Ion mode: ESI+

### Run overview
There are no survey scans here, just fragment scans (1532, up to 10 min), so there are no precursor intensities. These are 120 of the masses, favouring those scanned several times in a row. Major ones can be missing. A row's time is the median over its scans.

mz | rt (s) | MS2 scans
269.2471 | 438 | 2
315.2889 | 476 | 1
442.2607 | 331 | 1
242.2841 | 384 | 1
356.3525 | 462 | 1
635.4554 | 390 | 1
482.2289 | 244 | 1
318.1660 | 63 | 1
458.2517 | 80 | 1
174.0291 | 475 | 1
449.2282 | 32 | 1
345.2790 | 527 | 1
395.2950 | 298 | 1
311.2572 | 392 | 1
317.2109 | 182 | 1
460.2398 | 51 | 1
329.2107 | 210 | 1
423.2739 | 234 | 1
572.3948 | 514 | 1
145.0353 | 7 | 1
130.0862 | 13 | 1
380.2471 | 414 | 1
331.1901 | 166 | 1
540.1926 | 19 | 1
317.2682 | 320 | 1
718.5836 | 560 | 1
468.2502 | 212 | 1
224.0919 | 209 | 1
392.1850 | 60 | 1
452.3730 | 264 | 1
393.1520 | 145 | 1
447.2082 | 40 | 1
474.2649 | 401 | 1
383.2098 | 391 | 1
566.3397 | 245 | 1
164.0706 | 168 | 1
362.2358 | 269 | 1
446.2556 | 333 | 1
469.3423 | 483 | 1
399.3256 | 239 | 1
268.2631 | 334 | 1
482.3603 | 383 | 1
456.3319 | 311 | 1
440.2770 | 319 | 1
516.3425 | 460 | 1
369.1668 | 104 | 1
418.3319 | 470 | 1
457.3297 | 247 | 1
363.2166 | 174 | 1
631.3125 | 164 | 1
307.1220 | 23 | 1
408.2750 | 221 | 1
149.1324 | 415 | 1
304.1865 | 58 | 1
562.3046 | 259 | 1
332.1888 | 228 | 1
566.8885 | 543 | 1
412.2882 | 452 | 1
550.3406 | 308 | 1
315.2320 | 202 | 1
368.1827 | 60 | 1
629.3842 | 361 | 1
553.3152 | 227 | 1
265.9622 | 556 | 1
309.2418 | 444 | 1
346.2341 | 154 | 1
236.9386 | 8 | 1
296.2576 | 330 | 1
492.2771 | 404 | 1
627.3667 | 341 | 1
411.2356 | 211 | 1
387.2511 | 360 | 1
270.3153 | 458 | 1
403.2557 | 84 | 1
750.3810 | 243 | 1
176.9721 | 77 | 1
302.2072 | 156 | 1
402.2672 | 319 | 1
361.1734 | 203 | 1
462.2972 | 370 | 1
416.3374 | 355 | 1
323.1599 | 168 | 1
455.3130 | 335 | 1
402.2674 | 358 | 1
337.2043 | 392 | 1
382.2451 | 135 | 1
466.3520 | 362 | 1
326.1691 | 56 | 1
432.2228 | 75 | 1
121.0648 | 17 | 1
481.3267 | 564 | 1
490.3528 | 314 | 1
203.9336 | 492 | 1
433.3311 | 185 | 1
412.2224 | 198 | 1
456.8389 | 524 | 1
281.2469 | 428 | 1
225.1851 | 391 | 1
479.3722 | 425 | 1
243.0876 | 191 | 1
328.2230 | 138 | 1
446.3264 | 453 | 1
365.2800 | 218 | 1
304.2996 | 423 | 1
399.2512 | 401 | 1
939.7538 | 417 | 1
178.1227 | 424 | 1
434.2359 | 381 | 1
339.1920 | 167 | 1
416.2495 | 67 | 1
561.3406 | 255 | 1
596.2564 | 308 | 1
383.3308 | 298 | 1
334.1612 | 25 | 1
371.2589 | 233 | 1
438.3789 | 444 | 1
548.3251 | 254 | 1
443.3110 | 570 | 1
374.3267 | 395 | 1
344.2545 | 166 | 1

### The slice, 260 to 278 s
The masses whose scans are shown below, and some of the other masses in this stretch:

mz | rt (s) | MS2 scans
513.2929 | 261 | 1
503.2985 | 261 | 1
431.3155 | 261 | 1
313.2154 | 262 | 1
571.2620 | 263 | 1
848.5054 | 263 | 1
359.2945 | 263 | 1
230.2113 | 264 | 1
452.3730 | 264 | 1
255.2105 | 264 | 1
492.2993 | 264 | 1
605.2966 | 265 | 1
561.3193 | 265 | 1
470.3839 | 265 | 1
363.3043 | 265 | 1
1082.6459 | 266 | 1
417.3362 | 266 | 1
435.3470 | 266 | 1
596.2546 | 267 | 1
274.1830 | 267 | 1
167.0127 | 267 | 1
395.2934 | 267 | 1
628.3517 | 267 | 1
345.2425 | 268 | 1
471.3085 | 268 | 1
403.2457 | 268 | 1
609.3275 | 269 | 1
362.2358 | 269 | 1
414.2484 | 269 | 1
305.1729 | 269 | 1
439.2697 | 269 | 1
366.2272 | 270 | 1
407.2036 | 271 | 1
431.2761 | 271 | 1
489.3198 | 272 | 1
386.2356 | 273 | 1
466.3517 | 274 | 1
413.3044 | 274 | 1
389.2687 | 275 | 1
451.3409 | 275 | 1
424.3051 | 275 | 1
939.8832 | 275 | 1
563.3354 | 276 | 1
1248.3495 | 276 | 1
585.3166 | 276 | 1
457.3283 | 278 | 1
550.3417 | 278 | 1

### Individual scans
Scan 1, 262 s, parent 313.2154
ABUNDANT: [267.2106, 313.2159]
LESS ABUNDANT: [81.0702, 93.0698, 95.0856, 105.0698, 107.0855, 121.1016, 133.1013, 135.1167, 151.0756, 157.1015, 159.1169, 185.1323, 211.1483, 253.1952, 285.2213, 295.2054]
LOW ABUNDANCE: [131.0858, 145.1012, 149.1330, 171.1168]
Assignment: The ion is C21H29O2+. Estimated probability 0.99.
Assigned peaks: 313.2159: precursor; 295.2054: C21H27O+ loss of H2O; 285.2213: C20H29O+ loss of CO; 267.2106: C20H27+ loss of CH2O2; 253.1952: C19H25+ loss of C2H4O2; 211.1483: C16H19+; 185.1323: C14H17+; 171.1168: C13H15+; 159.1169: C12H15+; 157.1015: C12H13+; 151.0756: C9H11O2+; 149.1330: C11H17+; 145.1012: C11H13+; 135.1167: C10H15+; 133.1013: C10H13+; 131.0858: C10H11+; 121.1016: C9H13+; 107.0855: C8H11+; 105.0698: C8H9+; 95.0856: C7H11+; 93.0698: C7H9+; 81.0702: C6H9+

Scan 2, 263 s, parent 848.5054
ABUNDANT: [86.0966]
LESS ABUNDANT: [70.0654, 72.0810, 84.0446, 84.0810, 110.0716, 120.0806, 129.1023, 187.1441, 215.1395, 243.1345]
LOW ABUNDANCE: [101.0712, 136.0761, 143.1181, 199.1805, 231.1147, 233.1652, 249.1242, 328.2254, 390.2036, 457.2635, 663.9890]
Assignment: By mass alone: 136.0761 C8H10NO+, 120.0806 C8H10N+, 86.0966 C5H12N+, 84.0810 C5H10N+, 84.0446 C4H6NO+, 72.0810 C4H10N+, 70.0654 C4H8N+. Often a marker: 120.0806 (phenylalanine immonium), 86.0966 (leucine or isoleucine immonium), 84.0810 (lysine or pipecolate immonium); isomers are possible. No formula scored well. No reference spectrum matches.

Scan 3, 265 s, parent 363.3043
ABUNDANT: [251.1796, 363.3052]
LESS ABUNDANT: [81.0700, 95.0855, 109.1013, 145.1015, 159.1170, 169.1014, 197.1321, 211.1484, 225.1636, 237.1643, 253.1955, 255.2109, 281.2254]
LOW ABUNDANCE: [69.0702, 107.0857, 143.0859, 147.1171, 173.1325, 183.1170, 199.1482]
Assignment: The ion is C27H39+. This ion alone may not settle the call. Estimated probability 0.94.
Assigned peaks: 363.3052: precursor; 281.2254: C21H29+ loss of C6H10; 255.2109: C19H27+; 253.1955: C19H25+; 251.1796: C19H23+; 237.1643: C18H21+; 225.1636: C17H21+; 211.1484: C16H19+; 199.1482: C15H19+; 197.1321: C15H17+; 183.1170: C14H15+; 173.1325: C13H17+; 169.1014: C13H13+; 159.1170: C12H15+; 147.1171: C11H15+; 145.1015: C11H13+; 143.0859: C11H11+; 109.1013: C8H13+; 107.0857: C8H11+; 95.0855: C7H11+; 81.0700: C6H9+; 69.0702: C5H9+

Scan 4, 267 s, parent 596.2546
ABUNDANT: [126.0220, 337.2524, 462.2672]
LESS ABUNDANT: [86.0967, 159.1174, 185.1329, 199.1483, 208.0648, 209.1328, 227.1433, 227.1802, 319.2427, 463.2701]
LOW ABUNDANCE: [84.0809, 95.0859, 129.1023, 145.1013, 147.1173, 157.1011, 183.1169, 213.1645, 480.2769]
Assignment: Tentatively 3-Sulfocholyltaurine, CC(CCC(=O)NCCS(=O)(=O)O)C1CCC2C3C(O)CC4CC(OS(=O)(=O)O)CCC4(C)C3CC(O)C12C or a related isomer (C26H45NO10S2, [M+H]+). Estimated probability 0.52. Likely class: Steroids and steroid derivatives.
Candidates for C26H45NO10S2 [M+H]+, with the chance of each: 3-Sulfocholyltaurine, CC(CCC(=O)NCCS(=O)(=O)O)C1CCC2C3C(O)CC4CC(OS(=O)(=O)O)CCC4(C)C3CC(O)C12C 0.26; CC(CCC(=O)NCCS(=O)(=O)O)C1CCC2C3C(OS(=O)(=O)O)CC4CC(O)CCC4(C)C3CC(O)C12C 0.13; CC(CCC(=O)NCCS(=O)(=O)O)C1CCC2C3C(OS(=O)(=O)O)C(O)C4CC(O)CCC4(C)C3CCC12C 0.06; something else 0.55
Assigned peaks: 337.2524: C24H33O+; 319.2427: C24H31+; 227.1802: C17H23+; 227.1433: C16H19O+; 213.1645: C16H21+; 209.1328: C16H17+; 208.0648: C7H14NO4S+; 199.1483: C15H19+; 185.1329: C14H17+; 183.1169: C14H15+; 159.1174: C12H15+; 157.1011: C12H13+; 147.1173: C11H15+; 145.1013: C11H13+; 126.0220: C2H8NO3S+; 95.0859: C7H11+; 86.0967: C5H12N+; 84.0809: C5H10N+

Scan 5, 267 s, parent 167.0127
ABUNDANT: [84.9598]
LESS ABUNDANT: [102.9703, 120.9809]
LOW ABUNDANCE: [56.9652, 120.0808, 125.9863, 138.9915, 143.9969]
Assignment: Likely inorganic or metal-containing ion. Estimated probability 0.80.

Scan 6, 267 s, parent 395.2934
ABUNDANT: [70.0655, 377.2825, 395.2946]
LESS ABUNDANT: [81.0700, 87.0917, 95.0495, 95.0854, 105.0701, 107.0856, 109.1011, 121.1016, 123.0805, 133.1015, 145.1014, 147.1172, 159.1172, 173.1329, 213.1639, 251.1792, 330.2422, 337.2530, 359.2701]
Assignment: Mass differences fit H2O to 377.2825. By mass alone: 173.1329 C13H17+, 159.1172 C12H15+, 147.1172 C11H15+, 145.1014 C11H13+, 133.1015 C10H13+, 121.1016 C9H13+, 109.1011 C8H13+, 107.0856 C8H11+, 105.0701 C8H9+, 95.0854 C7H11+, 95.0495 C6H7O+, 87.0917 C4H11N2+, 81.0700 C6H9+, 70.0655 C4H8N+. Often a marker: 70.0655 (proline immonium); isomers are possible. No formula scored well. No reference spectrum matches.

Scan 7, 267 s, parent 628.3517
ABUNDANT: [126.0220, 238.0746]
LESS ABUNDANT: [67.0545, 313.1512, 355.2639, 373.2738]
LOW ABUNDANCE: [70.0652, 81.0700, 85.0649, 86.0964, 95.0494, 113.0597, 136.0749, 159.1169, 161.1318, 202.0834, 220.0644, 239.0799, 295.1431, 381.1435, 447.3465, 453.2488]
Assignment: By mass alone: 95.0494 C6H7O+, 67.0545 C5H7+. No formula scored well. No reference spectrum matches.

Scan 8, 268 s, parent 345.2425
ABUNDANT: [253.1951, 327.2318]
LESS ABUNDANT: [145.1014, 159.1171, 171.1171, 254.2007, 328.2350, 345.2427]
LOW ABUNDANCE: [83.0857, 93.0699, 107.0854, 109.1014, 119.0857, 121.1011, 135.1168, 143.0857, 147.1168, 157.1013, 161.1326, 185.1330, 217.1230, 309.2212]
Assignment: Level 3: related to the [M+H-2H2O]+ ion of a known compound, CC(CCCC(=O)O)C1CCC2C3C(O)CC4CC(O)CCC4(C)C3CC(O)C12C, with -C3H6 (-42.0470 Da). Ion formula C22H33O3+. The formula is firmer than the structure.
Assigned peaks: 345.2427: precursor; 327.2318: C22H31O2+ loss of H2O; 309.2212: C22H29O+ loss of 2 H2O; 253.1951: C19H25+ loss of C3H8O3; 217.1230: C14H17O2+; 185.1330: C14H17+; 171.1171: C13H15+; 161.1326: C12H17+; 159.1171: C12H15+; 157.1013: C12H13+; 147.1168: C11H15+; 145.1014: C11H13+; 143.0857: C11H11+; 135.1168: C10H15+; 121.1011: C9H13+; 119.0857: C9H11+; 109.1014: C8H13+; 107.0854: C8H11+; 93.0699: C7H9+

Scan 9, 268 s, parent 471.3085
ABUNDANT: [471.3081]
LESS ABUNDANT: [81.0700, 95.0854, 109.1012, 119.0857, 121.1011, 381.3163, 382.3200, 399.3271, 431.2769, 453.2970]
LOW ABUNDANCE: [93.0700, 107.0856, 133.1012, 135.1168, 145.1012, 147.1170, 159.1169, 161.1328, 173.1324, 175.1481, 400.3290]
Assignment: Ion formula probably C27H44NaO5+. Estimated probability 0.70.
Candidates for C27H44O5 [M+Na]+, with the chance of each: C=CCOC(=O)CCC(C)C1CCC2C3C(O)CC4CC(O)CCC4(C)C3CC(O)C12C 0.11; something else 0.89
Assigned peaks: 471.3081: precursor; 453.2970: C27H42NaO4+ loss of H2O; 431.2769: C24H40NaO5+ loss of C3H4; 382.3200: C25H43NaO+•; 175.1481: C13H19+; 173.1324: C13H17+; 161.1328: C12H17+; 159.1169: C12H15+; 147.1170: C11H15+; 145.1012: C11H13+; 135.1168: C10H15+; 133.1012: C10H13+; 121.1011: C9H13+; 119.0857: C9H11+; 109.1012: C8H13+; 107.0856: C8H11+; 95.0854: C7H11+; 93.0700: C7H9+; 81.0700: C6H9+

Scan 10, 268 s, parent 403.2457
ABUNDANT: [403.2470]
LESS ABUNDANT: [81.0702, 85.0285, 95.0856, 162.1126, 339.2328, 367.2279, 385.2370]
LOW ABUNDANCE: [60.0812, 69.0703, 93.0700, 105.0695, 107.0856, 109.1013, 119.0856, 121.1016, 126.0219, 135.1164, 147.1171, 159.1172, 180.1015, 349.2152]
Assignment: Ion formula probably C24H35O5+. A better scan would help confirm this. Estimated probability 0.69.
Candidates for C24H34O5 [M+H]+, with the chance of each: Bufogenin B, CC12CCC(O)CC1CCC1C2CCC2(C)C(c3ccc(=O)oc3)C(O)CC12O 0.06; Telocinobufagin, CC12CCC(O)CC1(O)CCC1C2CCC2(C)C(c3ccc(=O)oc3)CCC12O 0.05; something else 0.89
Assigned peaks: 403.2470: precursor; 385.2370: C24H33O4+ loss of H2O; 367.2279: C24H31O3+ loss of 2 H2O; 349.2152: C24H29O2+ loss of 3 H2O; 339.2328: C23H31O2+ loss of CH2O2 + H2O; 159.1172: C12H15+; 147.1171: C11H15+; 135.1164: C10H15+; 121.1016: C9H13+; 119.0856: C9H11+; 109.1013: C8H13+; 107.0856: C8H11+; 105.0695: C8H9+; 95.0856: C7H11+; 93.0700: C7H9+; 85.0285: C4H5O2+; 81.0702: C6H9+; 69.0703: C5H9+

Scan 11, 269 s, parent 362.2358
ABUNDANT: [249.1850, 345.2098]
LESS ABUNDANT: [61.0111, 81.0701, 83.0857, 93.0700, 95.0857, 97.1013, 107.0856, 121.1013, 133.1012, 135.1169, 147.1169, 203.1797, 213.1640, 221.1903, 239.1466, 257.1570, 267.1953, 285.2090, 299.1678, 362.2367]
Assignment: Ion formula probably C18H36NO4S+. Estimated probability 0.78.
Assigned peaks: 362.2367: precursor; 345.2098: C18H33O4S+ loss of NH3; 299.1678: C16H27O3S+; 267.1953: C16H27O3+; 257.1570: C14H25O2S+; 249.1850: C16H25O2+; 221.1903: C15H25O+; 213.1640: C16H21+; 203.1797: C15H23+; 147.1169: C11H15+; 135.1169: C10H15+; 133.1012: C10H13+; 121.1013: C9H13+; 107.0856: C8H11+; 97.1013: C7H13+; 95.0857: C7H11+; 93.0700: C7H9+; 83.0857: C6H11+; 81.0701: C6H9+; 61.0111: C2H5S+

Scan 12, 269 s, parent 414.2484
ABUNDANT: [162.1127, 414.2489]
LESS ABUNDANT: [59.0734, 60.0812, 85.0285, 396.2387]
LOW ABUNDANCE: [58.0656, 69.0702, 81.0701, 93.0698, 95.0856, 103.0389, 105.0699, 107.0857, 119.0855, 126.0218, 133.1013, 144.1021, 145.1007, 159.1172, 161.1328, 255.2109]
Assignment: C21H36NO7+; most likely C21H35NO7 as [M+H]+. No structure assigned. Estimated probability 0.92.
Assigned peaks: 414.2489: precursor; 396.2387: C21H34NO6+ loss of H2O; 255.2109: C19H27+; 162.1127: C7H16NO3+; 161.1328: C12H17+; 159.1172: C12H15+; 145.1007: C11H13+; 144.1021: C7H14NO2+; 133.1013: C10H13+; 119.0855: C9H11+; 107.0857: C8H11+; 105.0699: C8H9+; 103.0389: C4H7O3+; 95.0856: C7H11+; 93.0698: C7H9+; 85.0285: C4H5O2+; 81.0701: C6H9+; 69.0702: C5H9+; 60.0812: C3H10N+; 58.0656: C3H8N+

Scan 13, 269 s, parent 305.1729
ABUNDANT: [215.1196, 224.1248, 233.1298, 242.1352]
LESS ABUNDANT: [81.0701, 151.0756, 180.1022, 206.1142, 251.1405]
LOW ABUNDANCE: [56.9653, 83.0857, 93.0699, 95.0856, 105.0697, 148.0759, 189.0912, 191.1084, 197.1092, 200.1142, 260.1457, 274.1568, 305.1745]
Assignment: Mass differences fit 3 H2O to 251.1405. By mass alone: 95.0856 C7H11+, 81.0701 C6H9+. No formula scored well. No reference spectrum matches.

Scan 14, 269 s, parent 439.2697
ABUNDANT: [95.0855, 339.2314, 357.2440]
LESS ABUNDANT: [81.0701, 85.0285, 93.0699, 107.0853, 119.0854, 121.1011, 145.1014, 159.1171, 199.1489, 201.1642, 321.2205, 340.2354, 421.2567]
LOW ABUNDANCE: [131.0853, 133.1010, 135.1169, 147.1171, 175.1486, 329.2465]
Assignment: C24H39O7+; most likely C24H38O7 as [M+H]+. No structure assigned. Estimated probability 0.90.
Assigned peaks: 421.2567: C24H37O6+ loss of H2O; 357.2440: C23H33O3+; 339.2314: C23H31O2+; 329.2465: C22H33O2+; 321.2205: C23H29O+; 201.1642: C15H21+; 199.1489: C15H19+; 175.1486: C13H19+; 159.1171: C12H15+; 147.1171: C11H15+; 145.1014: C11H13+; 135.1169: C10H15+; 133.1010: C10H13+; 131.0853: C10H11+; 121.1011: C9H13+; 119.0854: C9H11+; 107.0853: C8H11+; 95.0855: C7H11+; 93.0699: C7H9+; 85.0285: C4H5O2+; 81.0701: C6H9+

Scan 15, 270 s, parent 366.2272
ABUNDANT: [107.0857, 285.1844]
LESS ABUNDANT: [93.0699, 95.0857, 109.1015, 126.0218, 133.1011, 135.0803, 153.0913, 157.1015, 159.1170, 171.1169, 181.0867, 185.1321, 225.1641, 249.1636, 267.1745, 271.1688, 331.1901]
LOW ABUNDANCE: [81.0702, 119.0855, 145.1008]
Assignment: C20H32NO5+; most likely C20H28O5 as [M+NH4]+. No structure assigned. Estimated probability 0.96.
Assigned peaks: 331.1901: C20H27O4+ loss of H2O + NH3; 285.1844: C19H25O2+; 271.1688: C18H23O2+; 267.1745: C19H23O+; 249.1636: C19H21+; 225.1641: C17H21+; 185.1321: C14H17+; 181.0867: C10H13O3+; 171.1169: C13H15+; 159.1170: C12H15+; 157.1015: C12H13+; 153.0913: C9H13O2+; 145.1008: C11H13+; 135.0803: C9H11O+; 133.1011: C10H13+; 119.0855: C9H11+; 109.1015: C8H13+; 107.0857: C8H11+; 95.0857: C7H11+; 93.0699: C7H9+; 81.0702: C6H9+

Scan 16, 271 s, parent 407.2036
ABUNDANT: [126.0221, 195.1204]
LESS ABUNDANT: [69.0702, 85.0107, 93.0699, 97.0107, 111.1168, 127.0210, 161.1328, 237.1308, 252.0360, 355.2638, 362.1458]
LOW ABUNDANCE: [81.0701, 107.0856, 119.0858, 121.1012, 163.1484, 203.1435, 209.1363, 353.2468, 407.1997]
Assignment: Mass differences fit C2H7N to 362.1458. By mass alone: 163.1484 C12H19+, 161.1328 C12H17+, 121.1012 C9H13+, 119.0858 C9H11+, 111.1168 C8H15+, 107.0856 C8H11+, 93.0699 C7H9+, 81.0701 C6H9+, 69.0702 C5H9+. No formula scored well. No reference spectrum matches.

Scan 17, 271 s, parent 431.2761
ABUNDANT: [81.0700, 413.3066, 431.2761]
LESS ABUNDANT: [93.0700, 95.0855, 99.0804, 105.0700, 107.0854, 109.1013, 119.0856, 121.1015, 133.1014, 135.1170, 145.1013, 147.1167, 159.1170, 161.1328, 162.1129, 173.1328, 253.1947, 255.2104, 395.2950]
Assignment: C24H40NaO5+; most likely C24H40O5 as [M+Na]+. No structure assigned. Estimated probability 0.92.
Assigned peaks: 431.2761: precursor; 255.2104: C19H27+; 173.1328: C13H17+; 161.1328: C12H17+; 159.1170: C12H15+; 147.1167: C11H15+; 145.1013: C11H13+; 135.1170: C10H15+; 133.1014: C10H13+; 121.1015: C9H13+; 119.0856: C9H11+; 109.1013: C8H13+; 107.0854: C8H11+; 105.0700: C8H9+; 99.0804: C6H11O+; 95.0855: C7H11+; 93.0700: C7H9+; 81.0700: C6H9+

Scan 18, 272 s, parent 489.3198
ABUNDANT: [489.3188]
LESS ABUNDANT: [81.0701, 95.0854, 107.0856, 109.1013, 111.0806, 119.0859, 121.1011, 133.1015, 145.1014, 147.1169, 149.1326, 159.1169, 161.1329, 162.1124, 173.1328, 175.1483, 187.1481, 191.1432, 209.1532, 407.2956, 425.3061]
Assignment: C29H45O6+; most likely C29H44O6 as [M+H]+. No structure assigned. Estimated probability 0.91.
Candidates for C29H44O6 [M+H]+, with the chance of each: CC1(C)CCC2(C(=O)O)CCC3=C(CCC4C3(C)CCC3C4(C)CC(O)C(O)C3(C)C(=O)O)C2C1 0.16; something else 0.84
Assigned peaks: 489.3188: precursor; 425.3061: C28H41O3+ loss of CH2O2 + H2O; 407.2956: C28H39O2+; 209.1532: C13H21O2+; 191.1432: C13H19O+; 187.1481: C14H19+; 175.1483: C13H19+; 173.1328: C13H17+; 161.1329: C12H17+; 159.1169: C12H15+; 149.1326: C11H17+; 147.1169: C11H15+; 145.1014: C11H13+; 133.1015: C10H13+; 121.1011: C9H13+; 119.0859: C9H11+; 111.0806: C7H11O+; 109.1013: C8H13+; 107.0856: C8H11+; 95.0854: C7H11+; 81.0701: C6H9+

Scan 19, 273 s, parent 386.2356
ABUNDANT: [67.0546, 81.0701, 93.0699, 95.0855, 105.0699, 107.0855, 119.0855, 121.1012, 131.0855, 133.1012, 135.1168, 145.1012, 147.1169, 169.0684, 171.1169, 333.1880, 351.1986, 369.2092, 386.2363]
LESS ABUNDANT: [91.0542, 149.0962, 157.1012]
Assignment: The ion is C20H36NO4S+. Estimated probability 0.92.
Assigned peaks: 386.2363: precursor; 369.2092: C20H33O4S+ loss of NH3; 351.1986: C20H31O3S+ loss of H2O + NH3; 333.1880: C20H29O2S+ loss of 2 H2O + NH3; 171.1169: C13H15+; 169.0684: C9H13OS+; 157.1012: C12H13+; 149.0962: C10H13O+; 147.1169: C11H15+; 145.1012: C11H13+; 135.1168: C10H15+; 133.1012: C10H13+; 131.0855: C10H11+; 121.1012: C9H13+; 119.0855: C9H11+; 107.0855: C8H11+; 105.0699: C8H9+; 95.0855: C7H11+; 93.0699: C7H9+; 91.0542: C7H7+; 81.0701: C6H9+; 67.0546: C5H7+

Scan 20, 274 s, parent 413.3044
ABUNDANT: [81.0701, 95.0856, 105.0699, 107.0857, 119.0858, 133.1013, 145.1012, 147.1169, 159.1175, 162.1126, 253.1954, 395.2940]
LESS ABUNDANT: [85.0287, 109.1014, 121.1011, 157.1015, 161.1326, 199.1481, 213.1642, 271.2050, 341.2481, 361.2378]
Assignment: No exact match. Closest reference: 9-acetyl-17-hydroxy-10,14-dimethyl-20-oxahexacyclo[11.9.0.0<2,10>.0<4,9>.0<14, 19>.0<19,21>]docosane, CC(=O)C12CCCCC1CC1C3CC4OC45CC(O)CCC5(C)C3CCC12C ([M+H-H2O]+ 369.2788), shifted by +44.0262 (+C2H4O). Ion formula C27H41O3+. Treat the relationship as a lead only.
Assigned peaks: 395.2940: C27H39O2+ loss of H2O; 271.2050: C19H27O+; 213.1642: C16H21+; 199.1481: C15H19+; 161.1326: C12H17+; 159.1175: C12H15+; 157.1015: C12H13+; 147.1169: C11H15+; 145.1012: C11H13+; 133.1013: C10H13+; 121.1011: C9H13+; 119.0858: C9H11+; 109.1014: C8H13+; 107.0857: C8H11+; 105.0699: C8H9+; 95.0856: C7H11+; 81.0701: C6H9+

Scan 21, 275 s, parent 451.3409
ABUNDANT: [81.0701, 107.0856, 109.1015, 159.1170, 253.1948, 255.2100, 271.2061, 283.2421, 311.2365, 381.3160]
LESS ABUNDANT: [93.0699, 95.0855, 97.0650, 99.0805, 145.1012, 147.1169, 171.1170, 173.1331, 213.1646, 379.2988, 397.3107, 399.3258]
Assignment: C27H47O5+; most likely C27H46O5 as [M+H]+. No structure assigned. Estimated probability 0.77.
Assigned peaks: 397.3107: C27H41O2+ loss of 3 H2O; 379.2988: C27H39O+; 213.1646: C16H21+; 173.1331: C13H17+; 171.1170: C13H15+; 159.1170: C12H15+; 147.1169: C11H15+; 145.1012: C11H13+; 109.1015: C8H13+; 107.0856: C8H11+; 99.0805: C6H11O+; 97.0650: C6H9O+; 95.0855: C7H11+; 93.0699: C7H9+; 81.0701: C6H9+

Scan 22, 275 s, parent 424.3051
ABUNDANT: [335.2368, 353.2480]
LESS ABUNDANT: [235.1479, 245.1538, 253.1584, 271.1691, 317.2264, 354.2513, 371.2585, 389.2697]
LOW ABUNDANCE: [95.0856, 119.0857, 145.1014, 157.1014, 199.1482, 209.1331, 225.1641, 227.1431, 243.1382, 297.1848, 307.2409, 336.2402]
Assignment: [M+NH4]+ of C24H38O5; best candidate, uncertain: 7-Ketodeoxycholic acid, CC(CCC(=O)O)C1CCC2C3C(=O)CC4CC(O)CCC4(C)C3CC(O)C12C. Estimated probability 0.66.
Candidates for C24H38O5 [M+NH4]+, with the chance of each: 7-Ketodeoxycholic acid, CC(CCC(=O)O)C1CCC2C3C(=O)CC4CC(O)CCC4(C)C3CC(O)C12C 0.66; something else 0.34
Assigned peaks: 389.2697: C24H37O4+ loss of H2O + NH3; 371.2585: C24H35O3+ loss of 2 H2O + NH3; 353.2480: C24H33O2+; 335.2368: C24H31O+; 307.2409: C23H31+; 227.1431: C16H19O+; 225.1641: C17H21+; 209.1331: C16H17+; 199.1482: C15H19+; 157.1014: C12H13+; 145.1014: C11H13+; 119.0857: C9H11+; 95.0856: C7H11+

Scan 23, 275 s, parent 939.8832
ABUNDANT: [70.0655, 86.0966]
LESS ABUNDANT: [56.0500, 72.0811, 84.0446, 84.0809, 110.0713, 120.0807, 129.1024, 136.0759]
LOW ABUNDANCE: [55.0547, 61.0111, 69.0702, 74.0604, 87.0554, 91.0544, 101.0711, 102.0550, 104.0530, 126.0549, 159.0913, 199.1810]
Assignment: By mass alone: 136.0759 C8H10NO+, 120.0807 C8H10N+, 110.0713 C5H8N3+, 102.0550 C4H8NO2+, 101.0711 C4H9N2O+, 91.0544 C7H7+, 86.0966 C5H12N+, 84.0809 C5H10N+, 84.0446 C4H6NO+, 74.0604 C3H8NO+, 72.0811 C4H10N+, 70.0655 C4H8N+, 69.0702 C5H9+, 56.0500 C3H6N+. Often a marker: 136.0759 (tyrosine immonium), 120.0807 (phenylalanine immonium), 110.0713 (histidine immonium); isomers are possible. No formula scored well. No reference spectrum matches.

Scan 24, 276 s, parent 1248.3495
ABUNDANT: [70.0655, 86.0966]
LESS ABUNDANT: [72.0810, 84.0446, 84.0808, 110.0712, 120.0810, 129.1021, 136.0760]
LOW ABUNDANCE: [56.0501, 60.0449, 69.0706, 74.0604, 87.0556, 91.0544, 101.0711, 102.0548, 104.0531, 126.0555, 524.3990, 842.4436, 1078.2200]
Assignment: By mass alone: 136.0760 C8H10NO+, 126.0555 C6H8NO2+, 120.0810 C8H10N+, 110.0712 C5H8N3+, 102.0548 C4H8NO2+, 101.0711 C4H9N2O+, 91.0544 C7H7+, 86.0966 C5H12N+, 84.0808 C5H10N+, 84.0446 C4H6NO+, 74.0604 C3H8NO+, 72.0810 C4H10N+, 70.0655 C4H8N+, 69.0706 C5H9+, 60.0449 C2H6NO+, 56.0501 C3H6N+. Often a marker: 136.0760 (tyrosine immonium), 120.0810 (phenylalanine immonium), 110.0712 (histidine immonium); isomers are possible. No formula scored well. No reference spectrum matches.

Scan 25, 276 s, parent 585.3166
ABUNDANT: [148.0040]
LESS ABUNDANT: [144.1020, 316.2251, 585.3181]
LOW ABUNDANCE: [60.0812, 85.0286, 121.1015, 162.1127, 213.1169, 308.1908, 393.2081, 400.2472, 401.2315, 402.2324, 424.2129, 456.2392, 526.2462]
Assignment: Ion formula probably C27H50N2NaO8S+. Estimated probability 0.65.
Candidates for C27H50N2O8S [M+Na]+, with the chance of each: C[N+](C)(C)CC(CC(=O)[O-])OC(=O)CCCCCCCC=CCCCCCCCC(=O)NCCS(=O)(=O)O (in silico) 0.15; something else 0.85
Assigned peaks: 585.3181: precursor; 526.2462: C24H41NNaO8S+ loss of C3H9N; 424.2129: C20H35NNaO5S+; 316.2251: C18H31NNaO2+; 162.1127: C7H16NO3+; 144.1020: C7H14NO2+

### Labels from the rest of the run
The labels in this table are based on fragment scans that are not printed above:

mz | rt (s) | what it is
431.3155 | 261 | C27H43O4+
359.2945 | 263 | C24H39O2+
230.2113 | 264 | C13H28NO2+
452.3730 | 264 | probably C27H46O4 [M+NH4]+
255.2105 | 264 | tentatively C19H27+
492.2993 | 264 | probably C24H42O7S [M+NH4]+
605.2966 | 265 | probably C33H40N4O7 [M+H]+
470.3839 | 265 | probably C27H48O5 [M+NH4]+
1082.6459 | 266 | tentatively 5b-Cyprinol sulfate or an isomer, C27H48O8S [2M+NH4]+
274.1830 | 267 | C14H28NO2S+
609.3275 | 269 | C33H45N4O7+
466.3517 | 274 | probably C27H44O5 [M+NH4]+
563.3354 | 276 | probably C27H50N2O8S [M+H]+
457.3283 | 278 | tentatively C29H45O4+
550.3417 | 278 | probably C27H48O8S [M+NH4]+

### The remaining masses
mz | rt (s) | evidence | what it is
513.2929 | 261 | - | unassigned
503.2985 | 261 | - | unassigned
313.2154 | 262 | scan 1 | C21H29O2+
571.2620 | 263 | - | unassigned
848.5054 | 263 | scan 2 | unassigned
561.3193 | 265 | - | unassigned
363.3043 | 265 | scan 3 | probably C27H39+
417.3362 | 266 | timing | probably [M+H-2H2O]+ of the molecule that gives 470.3839 (C27H48O5)
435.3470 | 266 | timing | probably [M+H-H2O]+ of the molecule that gives 470.3839 (C27H48O5)
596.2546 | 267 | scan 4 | tentatively 3-Sulfocholyltaurine or an isomer, C26H45NO10S2 [M+H]+
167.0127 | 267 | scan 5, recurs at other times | probably an inorganic or metal-containing ion (perhaps background, or a peak's tail)
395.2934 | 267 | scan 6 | unassigned
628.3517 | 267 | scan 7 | unassigned
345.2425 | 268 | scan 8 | C22H33O3+
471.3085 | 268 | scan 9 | tentatively C27H44NaO5+
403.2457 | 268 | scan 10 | tentatively C24H35O5+
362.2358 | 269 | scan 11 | tentatively C18H36NO4S+
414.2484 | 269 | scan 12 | probably C21H35NO7 [M+H]+
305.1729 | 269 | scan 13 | unassigned
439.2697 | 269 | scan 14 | probably C24H38O7 [M+H]+
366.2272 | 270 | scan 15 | probably C20H28O5 [M+NH4]+
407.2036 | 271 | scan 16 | unassigned
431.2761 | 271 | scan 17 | probably C24H40O5 [M+Na]+
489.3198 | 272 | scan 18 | probably C29H44O6 [M+H]+
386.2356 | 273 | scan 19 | C20H36NO4S+
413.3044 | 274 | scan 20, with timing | probably [M+H-2H2O]+ of the molecule that gives 466.3517 (C27H44O5)
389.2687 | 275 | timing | probably [M+H-H2O]+ of the molecule that gives 424.3051 (tentatively 7-Ketodeoxycholic acid)
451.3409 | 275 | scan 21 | probably C27H46O5 [M+H]+
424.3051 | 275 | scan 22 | tentatively 7-Ketodeoxycholic acid, C24H38O5 [M+NH4]+
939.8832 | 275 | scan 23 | unassigned
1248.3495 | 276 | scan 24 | unassigned
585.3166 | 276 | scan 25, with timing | probably [M+Na]+ of the molecule that gives 563.3354 (C27H50N2O8S)

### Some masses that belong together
- At 265 s, 3 masses probably come from one molecule, C27H48O5: 470.3839 [M+NH4]+, 435.3470 [M+H-H2O]+ and 417.3362 [M+H-2H2O]+.
- At 274 s, 2 masses probably come from one molecule, C27H44O5: 466.3517 [M+NH4]+ and 413.3044 [M+H-2H2O]+.
- At 275 s, 2 masses probably come from one molecule, tentatively 7-Ketodeoxycholic acid (C24H38O5): 424.3051 [M+NH4]+ and 389.2687 [M+H-H2O]+.
- At 276 s, 2 masses probably come from one molecule, C27H50N2O8S: 563.3354 [M+H]+ and 585.3166 [M+Na]+.